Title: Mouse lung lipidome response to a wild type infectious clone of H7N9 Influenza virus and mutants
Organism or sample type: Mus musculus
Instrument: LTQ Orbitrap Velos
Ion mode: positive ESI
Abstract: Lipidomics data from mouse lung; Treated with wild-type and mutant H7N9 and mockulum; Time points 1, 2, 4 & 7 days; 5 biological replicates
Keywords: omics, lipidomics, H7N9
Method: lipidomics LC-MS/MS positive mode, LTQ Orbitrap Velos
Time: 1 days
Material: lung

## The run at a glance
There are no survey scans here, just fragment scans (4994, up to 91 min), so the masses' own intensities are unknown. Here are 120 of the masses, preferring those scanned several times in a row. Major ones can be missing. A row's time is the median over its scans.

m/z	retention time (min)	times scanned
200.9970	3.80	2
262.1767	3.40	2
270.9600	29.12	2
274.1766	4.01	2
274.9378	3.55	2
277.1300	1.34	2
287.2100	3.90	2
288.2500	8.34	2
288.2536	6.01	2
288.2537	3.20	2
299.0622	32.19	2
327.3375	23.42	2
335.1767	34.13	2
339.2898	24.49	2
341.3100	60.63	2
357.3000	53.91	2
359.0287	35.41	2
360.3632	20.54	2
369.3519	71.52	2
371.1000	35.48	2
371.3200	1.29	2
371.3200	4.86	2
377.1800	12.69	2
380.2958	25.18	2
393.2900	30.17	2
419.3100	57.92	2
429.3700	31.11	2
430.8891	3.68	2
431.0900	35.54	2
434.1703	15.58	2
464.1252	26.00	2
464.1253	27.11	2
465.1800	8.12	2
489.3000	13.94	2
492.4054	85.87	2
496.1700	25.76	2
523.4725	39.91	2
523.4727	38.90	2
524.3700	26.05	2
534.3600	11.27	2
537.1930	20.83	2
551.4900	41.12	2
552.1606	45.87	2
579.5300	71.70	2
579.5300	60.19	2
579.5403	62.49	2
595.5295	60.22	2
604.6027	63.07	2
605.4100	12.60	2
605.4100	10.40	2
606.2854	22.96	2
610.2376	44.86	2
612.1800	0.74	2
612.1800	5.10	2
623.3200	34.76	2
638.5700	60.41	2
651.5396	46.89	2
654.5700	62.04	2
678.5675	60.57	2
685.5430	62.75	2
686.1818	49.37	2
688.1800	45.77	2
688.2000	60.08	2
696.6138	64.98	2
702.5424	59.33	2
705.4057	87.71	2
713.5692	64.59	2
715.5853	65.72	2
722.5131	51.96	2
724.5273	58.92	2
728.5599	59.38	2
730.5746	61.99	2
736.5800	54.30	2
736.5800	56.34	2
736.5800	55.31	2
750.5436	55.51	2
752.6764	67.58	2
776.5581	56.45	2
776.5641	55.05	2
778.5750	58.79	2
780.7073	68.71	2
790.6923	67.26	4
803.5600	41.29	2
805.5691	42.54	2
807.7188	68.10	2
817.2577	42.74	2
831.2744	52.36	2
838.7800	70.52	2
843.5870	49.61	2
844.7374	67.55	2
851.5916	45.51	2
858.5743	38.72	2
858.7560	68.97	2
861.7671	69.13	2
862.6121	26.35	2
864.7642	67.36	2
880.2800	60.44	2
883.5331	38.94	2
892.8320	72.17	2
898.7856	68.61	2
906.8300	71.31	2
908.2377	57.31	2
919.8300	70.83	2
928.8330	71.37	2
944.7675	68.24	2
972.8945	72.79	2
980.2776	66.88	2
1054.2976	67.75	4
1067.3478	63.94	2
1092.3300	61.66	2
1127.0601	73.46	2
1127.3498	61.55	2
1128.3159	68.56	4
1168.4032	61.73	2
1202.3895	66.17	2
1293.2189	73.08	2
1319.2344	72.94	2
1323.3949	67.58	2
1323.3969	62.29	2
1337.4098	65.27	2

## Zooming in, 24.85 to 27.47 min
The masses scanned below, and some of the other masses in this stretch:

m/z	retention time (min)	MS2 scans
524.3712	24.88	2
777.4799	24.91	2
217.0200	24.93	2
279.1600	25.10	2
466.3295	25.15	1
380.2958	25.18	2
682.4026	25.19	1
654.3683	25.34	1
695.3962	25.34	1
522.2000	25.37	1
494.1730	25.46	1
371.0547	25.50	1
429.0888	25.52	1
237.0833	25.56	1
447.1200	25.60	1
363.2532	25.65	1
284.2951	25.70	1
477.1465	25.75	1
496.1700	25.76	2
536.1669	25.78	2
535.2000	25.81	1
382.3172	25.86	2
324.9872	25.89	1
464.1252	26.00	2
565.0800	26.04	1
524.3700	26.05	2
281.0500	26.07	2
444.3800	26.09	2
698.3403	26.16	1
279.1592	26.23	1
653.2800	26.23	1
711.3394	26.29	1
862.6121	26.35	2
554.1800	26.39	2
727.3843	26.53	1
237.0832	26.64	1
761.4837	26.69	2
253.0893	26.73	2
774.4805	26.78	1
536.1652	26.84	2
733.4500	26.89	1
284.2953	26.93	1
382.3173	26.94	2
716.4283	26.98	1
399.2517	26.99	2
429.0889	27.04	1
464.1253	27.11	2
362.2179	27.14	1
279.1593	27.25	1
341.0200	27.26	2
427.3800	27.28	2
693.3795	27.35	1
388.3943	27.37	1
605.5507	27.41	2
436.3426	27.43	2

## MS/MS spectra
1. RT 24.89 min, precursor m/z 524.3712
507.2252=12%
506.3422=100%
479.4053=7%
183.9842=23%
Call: The ion is C26H55NO7P+. Some main peaks are unassigned, so the spectrum may be mixed.

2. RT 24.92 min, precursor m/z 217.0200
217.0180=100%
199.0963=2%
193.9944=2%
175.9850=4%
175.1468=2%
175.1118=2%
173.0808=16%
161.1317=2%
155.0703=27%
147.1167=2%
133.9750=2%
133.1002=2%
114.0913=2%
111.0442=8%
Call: Formula: undetermined. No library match.

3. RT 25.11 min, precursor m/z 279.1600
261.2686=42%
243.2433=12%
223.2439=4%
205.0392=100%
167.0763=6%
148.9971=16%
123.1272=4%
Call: The ion is C16H23O4+. A better scan would help confirm this. Some main peaks are unassigned, so the spectrum may be mixed.

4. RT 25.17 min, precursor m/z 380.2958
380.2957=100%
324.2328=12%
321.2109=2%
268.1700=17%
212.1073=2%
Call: Ion C26H38NO+, likely [M+H]+ of C26H37NO; structure open. (p = 0.92).
Ranked candidates for C26H37NO [M+H]+:
- 2-phenyl-N-(2,4,6-tritert-butylphenyl)acetamide, CC(C)(C)c1cc(C(C)(C)C)c(NC(=O)Cc2ccccc2)c(C(C)(C)C)c1: 0.22
- Cc1ccc(C(=O)Nc2c(C(C)(C)C)cc(C(C)(C)C)cc2C(C)(C)C)cc1 (in silico): 0.04
- other: 0.74
Peaks:
- 212.1073 = C14H14NO+
- 268.1700 = C18H22NO+
- 324.2328 = C22H30NO+ (C4H8 lost)
- 380.2957 = precursor

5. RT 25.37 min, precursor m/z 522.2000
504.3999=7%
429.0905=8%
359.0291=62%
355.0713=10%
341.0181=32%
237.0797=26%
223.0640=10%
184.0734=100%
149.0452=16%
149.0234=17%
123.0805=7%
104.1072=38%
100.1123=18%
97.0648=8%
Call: Small ions: 123.0805 C8H11O+, 104.1072 C5H14NO+, 100.1123 C6H14N+, 97.0648 C6H9O+. Commonly read as 104.1072 (choline), though other structures fit. Formula: undetermined. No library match.

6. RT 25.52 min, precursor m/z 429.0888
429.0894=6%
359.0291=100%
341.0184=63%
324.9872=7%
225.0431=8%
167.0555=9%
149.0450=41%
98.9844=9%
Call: Reads as siloxane background ion. (p = 0.95)

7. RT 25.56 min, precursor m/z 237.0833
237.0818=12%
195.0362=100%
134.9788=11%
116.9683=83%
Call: Reads as inorganic or metal-containing ion. (p = 0.93)

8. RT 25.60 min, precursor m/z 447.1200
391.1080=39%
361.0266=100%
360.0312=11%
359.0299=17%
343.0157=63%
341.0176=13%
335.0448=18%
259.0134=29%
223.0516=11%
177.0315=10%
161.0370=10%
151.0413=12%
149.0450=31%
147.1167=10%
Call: Small ions: 149.0450 C5H9O5+, 147.1167 C11H15+. Formula: undetermined. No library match.

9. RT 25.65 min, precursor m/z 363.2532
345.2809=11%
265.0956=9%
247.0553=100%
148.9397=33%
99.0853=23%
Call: The ion is C22H35O4+. A better scan would help confirm this. Some main peaks are unassigned, so the spectrum may be mixed.

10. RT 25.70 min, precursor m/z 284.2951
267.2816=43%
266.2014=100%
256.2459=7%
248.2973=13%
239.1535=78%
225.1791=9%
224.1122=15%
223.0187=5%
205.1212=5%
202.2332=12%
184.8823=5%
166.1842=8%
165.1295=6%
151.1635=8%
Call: Best ion formula, uncertain: C18H38NO+.

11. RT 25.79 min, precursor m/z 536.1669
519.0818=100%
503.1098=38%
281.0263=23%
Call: Reads as siloxane background ion. A better scan would help confirm this. (p = 0.93)

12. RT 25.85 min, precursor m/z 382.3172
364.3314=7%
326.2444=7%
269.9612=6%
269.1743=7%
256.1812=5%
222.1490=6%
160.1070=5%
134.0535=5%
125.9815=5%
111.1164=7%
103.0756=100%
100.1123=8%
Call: Small ions: 111.1164 C8H15+, 103.0756 C5H11O2+, 100.1123 C6H14N+. Formula: undetermined. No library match.

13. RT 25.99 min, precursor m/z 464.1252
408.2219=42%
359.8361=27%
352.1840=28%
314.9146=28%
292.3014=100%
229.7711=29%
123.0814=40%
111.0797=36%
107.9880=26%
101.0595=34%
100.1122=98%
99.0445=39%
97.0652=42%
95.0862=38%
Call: Small ions: 100.1122 C6H14N+, 99.0445 C5H7O2+, 97.0652 C6H9O+, 95.0862 C7H11+. Formula: undetermined. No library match.

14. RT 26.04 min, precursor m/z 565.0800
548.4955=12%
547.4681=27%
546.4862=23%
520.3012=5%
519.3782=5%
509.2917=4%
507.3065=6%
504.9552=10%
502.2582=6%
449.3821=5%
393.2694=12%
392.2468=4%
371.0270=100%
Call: Best ion formula, uncertain: C16H27N2O16P2+. A better scan would help confirm this. (p = 0.80).
Ranked candidates for C16H26N2O16P2 [M+H]+:
- dTDP-D-glucose, Cc1cn(C2CC(O)C(COP(=O)(O)OP(=O)(O)OC3OC(CO)C(O)C(O)C3O)O2)c(=O)[nH]c1=O: 0.28
- other: 0.72

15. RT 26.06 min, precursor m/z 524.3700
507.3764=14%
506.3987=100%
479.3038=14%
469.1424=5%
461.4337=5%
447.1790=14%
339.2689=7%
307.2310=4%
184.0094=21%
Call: The ion is C26H55NO7P+. A better scan would help confirm this. Some main peaks are unassigned, so the spectrum may be mixed.

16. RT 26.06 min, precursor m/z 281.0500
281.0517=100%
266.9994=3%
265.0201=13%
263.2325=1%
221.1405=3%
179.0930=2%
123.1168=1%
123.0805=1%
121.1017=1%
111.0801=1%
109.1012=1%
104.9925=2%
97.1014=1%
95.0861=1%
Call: Small ions: 95.0861 C7H11+. Formula: undetermined. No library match.

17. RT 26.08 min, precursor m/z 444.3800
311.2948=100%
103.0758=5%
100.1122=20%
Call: Tentative formulas, best first: C24H50N3O4+ 0.56. The first would be C24H49N3O4 as [M+H]+. Assuming C24H50N3O4+: assigned product ions: 311.2948 C20H39O2+, 103.0758 C5H11O2+, 100.1122 C6H14N+. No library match.

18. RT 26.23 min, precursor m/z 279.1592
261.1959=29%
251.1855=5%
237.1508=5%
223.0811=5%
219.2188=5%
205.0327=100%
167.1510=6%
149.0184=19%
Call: The ion is C16H23O4+. A better scan would help confirm this. Some main peaks are unassigned, so the spectrum may be mixed.

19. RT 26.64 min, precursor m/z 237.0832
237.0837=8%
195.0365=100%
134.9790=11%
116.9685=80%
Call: Reads as inorganic or metal-containing ion. (p = 0.93)

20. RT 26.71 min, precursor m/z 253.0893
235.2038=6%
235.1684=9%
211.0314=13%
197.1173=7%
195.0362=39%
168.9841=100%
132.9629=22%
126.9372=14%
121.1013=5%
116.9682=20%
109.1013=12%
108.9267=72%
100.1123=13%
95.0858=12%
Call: Small ions: 121.1013 C9H13+, 109.1013 C8H13+, 95.0858 C7H11+. Formula: undetermined. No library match.

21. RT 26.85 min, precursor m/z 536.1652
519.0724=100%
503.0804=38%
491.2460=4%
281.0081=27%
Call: Reads as siloxane background ion. A better scan would help confirm this. (p = 0.93)

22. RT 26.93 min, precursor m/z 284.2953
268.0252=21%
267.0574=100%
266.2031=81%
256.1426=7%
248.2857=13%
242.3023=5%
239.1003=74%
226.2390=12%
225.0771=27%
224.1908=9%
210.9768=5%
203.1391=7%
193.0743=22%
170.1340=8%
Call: Best ion formula, uncertain: C18H38NO+. Some main peaks are unassigned, so the spectrum may be mixed.

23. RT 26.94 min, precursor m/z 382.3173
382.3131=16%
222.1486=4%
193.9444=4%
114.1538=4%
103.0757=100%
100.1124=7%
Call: Small ions: 103.0757 C5H11O2+, 100.1124 C6H14N+. Formula: undetermined. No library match.

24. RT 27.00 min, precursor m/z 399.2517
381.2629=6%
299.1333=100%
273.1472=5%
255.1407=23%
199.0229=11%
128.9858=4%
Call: The ion is C18H40O7P+. A better scan would help confirm this. Some main peaks are unassigned, so the spectrum may be mixed.

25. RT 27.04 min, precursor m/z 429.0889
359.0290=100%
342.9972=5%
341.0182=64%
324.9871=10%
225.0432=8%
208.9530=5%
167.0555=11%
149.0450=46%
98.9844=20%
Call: Reads as siloxane background ion. (p = 0.95)

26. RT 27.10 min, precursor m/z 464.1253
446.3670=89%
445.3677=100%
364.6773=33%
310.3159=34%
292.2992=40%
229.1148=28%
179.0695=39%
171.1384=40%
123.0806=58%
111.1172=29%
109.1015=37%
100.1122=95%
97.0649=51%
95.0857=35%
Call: Small ions: 171.1384 C10H19O2+, 123.0806 C8H11O+, 111.1172 C8H15+, 109.1015 C8H13+, 100.1122 C6H14N+, 97.0649 C6H9O+, 95.0857 C7H11+. Formula: undetermined. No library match.

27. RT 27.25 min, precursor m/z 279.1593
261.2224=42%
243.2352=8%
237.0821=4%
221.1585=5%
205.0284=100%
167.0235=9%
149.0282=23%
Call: The ion is C16H23O4+. A better scan would help confirm this. Some main peaks are unassigned, so the spectrum may be mixed.

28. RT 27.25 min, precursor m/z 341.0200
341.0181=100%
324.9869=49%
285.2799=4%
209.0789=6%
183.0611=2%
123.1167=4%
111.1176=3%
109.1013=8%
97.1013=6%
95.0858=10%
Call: Small ions: 123.1167 C9H15+, 111.1176 C8H15+, 109.1013 C8H13+, 97.1013 C7H13+, 95.0858 C7H11+. Formula: undetermined. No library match.

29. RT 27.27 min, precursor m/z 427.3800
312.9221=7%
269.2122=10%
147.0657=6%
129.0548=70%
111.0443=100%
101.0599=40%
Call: Ion C26H51O4+, likely [M+H]+ of C26H50O4; structure open. (p = 0.99).
Ranked candidates for C26H50O4 [M+H]+:
- bis(8-methylnonyl) hexanedioate, CC(C)CCCCCCCOC(=O)CCCCC(=O)OCCCCCCCC(C)C: 0.21
- didecyl hexanedioate, CCCCCCCCCCOC(=O)CCCCC(=O)OCCCCCCCCCC: 0.08
- bis(5-methyl-2-propan-2-ylhexyl) hexanedioate, CC(C)CCC(COC(=O)CCCCC(=O)OCC(CCC(C)C)C(C)C)C(C)C: 0.03
- other: 0.68
Peaks:
- 101.0599 = C5H9O2+
- 111.0443 = C6H7O2+
- 129.0548 = C6H9O3+
- 147.0657 = C6H11O4+
- 269.2122 = C16H29O3+

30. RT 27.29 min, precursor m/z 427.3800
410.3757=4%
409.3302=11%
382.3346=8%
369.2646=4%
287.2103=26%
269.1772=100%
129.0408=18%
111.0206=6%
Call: The ion is C26H51O4+. A better scan would help confirm this. Some main peaks are unassigned, so the spectrum may be mixed.

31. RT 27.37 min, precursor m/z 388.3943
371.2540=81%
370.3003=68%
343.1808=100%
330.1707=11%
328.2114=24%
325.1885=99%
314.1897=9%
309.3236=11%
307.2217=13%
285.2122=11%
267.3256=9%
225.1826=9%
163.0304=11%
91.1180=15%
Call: The ion is C27H50N+. A better scan would help confirm this.

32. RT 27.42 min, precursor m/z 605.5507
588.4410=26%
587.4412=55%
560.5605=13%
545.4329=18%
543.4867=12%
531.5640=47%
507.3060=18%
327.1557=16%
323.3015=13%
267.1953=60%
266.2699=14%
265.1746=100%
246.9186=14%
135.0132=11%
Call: The ion is C39H73O4+. A better scan would help confirm this.

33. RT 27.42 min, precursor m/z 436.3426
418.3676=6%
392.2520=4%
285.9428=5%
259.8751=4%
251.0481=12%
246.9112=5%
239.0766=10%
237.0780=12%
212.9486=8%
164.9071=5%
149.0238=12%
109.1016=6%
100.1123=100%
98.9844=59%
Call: Best ion formula, uncertain: C26H46NO4+. A better scan would help confirm this. (p = 0.83).
Ranked candidates for C26H42O4 [M+NH4]+:
- Dinonyl phthalate, CCCCCCCCCOC(=O)c1ccccc1C(=O)OCCCCCCCCC: 0.07
- 2-octadecoxycarbonylbenzoic acid, CCCCCCCCCCCCCCCCCCOC(=O)c1ccccc1C(=O)O: 0.04
- Octyl decyl phthalate, CCCCCCCCCCOC(=O)c1ccccc1C(=O)OCCCCCCCC: 0.03
- 2-(16-methylheptadecan-7-yloxycarbonyl)benzoic acid, CCCCCCC(CCCCCCCCC(C)C)OC(=O)c1ccccc1C(=O)O: 0.03
- other: 0.83
Peaks:
- 100.1123 = C6H14N+
- 109.1016 = C8H13+
- 149.0238 = C8H5O3+

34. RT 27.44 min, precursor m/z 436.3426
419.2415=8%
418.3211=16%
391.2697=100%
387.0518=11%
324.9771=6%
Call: Best ion formula, uncertain: C26H46NO4+. A better scan would help confirm this.

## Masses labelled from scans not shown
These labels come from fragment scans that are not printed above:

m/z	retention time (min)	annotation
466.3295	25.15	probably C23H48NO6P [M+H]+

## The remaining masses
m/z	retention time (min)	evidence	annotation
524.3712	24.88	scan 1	probably C26H55NO7P+ (the spectrum may be mixed)
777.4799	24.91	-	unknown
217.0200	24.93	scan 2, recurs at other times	unknown (perhaps background, or a peak's tail)
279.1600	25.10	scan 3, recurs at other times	probably C16H23O4+ (the spectrum may be mixed) (perhaps background, or a peak's tail)
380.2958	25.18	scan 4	probably C26H37NO [M+H]+
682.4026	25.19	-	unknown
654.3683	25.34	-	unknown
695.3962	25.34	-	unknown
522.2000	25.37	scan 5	unknown
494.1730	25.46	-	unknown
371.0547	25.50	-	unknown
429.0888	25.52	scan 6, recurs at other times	probably a siloxane background ion (perhaps background, or a peak's tail)
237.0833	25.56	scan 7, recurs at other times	probably an inorganic or metal-containing ion (perhaps background, or a peak's tail)
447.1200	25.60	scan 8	unknown
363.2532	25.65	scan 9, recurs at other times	probably C22H35O4+ (the spectrum may be mixed) (perhaps background, or a peak's tail)
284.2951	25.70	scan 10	tentatively C18H38NO+
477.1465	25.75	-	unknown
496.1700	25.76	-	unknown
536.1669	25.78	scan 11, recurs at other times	probably a siloxane background ion (perhaps background, or a peak's tail)
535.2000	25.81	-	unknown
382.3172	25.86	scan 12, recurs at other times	unknown (perhaps background, or a peak's tail)
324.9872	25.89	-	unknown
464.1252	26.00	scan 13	unknown
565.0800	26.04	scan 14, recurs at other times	tentatively C16H27N2O16P2+ (perhaps background, or a peak's tail)
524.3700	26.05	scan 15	probably C26H55NO7P+ (the spectrum may be mixed)
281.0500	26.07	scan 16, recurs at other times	unknown (perhaps background, or a peak's tail)
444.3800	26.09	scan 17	unknown
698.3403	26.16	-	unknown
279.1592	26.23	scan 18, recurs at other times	probably C16H23O4+ (the spectrum may be mixed) (perhaps background, or a peak's tail)
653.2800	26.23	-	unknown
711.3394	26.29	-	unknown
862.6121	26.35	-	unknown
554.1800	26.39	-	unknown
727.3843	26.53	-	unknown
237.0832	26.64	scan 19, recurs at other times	probably an inorganic or metal-containing ion (perhaps background, or a peak's tail)
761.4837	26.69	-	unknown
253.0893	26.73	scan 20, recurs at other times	unknown (perhaps background, or a peak's tail)
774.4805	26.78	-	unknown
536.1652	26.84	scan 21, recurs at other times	probably a siloxane background ion (perhaps background, or a peak's tail)
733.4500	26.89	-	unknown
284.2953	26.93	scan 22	tentatively C18H38NO+ (the spectrum may be mixed)
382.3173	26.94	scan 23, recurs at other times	unknown (perhaps background, or a peak's tail)
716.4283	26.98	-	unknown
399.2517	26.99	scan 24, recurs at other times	probably C18H40O7P+ (the spectrum may be mixed) (perhaps background, or a peak's tail)
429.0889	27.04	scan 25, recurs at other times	probably a siloxane background ion (perhaps background, or a peak's tail)
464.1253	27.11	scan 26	unknown
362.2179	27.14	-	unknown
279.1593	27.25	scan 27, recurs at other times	probably C16H23O4+ (the spectrum may be mixed) (perhaps background, or a peak's tail)
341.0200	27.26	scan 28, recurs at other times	unknown (perhaps background, or a peak's tail)
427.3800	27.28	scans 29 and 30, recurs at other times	probably C26H50O4 [M+H]+ (perhaps background, or a peak's tail)
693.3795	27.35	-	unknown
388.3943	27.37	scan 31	probably C27H50N+
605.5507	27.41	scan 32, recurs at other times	probably C39H73O4+ (perhaps background, or a peak's tail)
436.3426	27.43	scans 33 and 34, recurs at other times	tentatively C26H46NO4+ (perhaps background, or a peak's tail)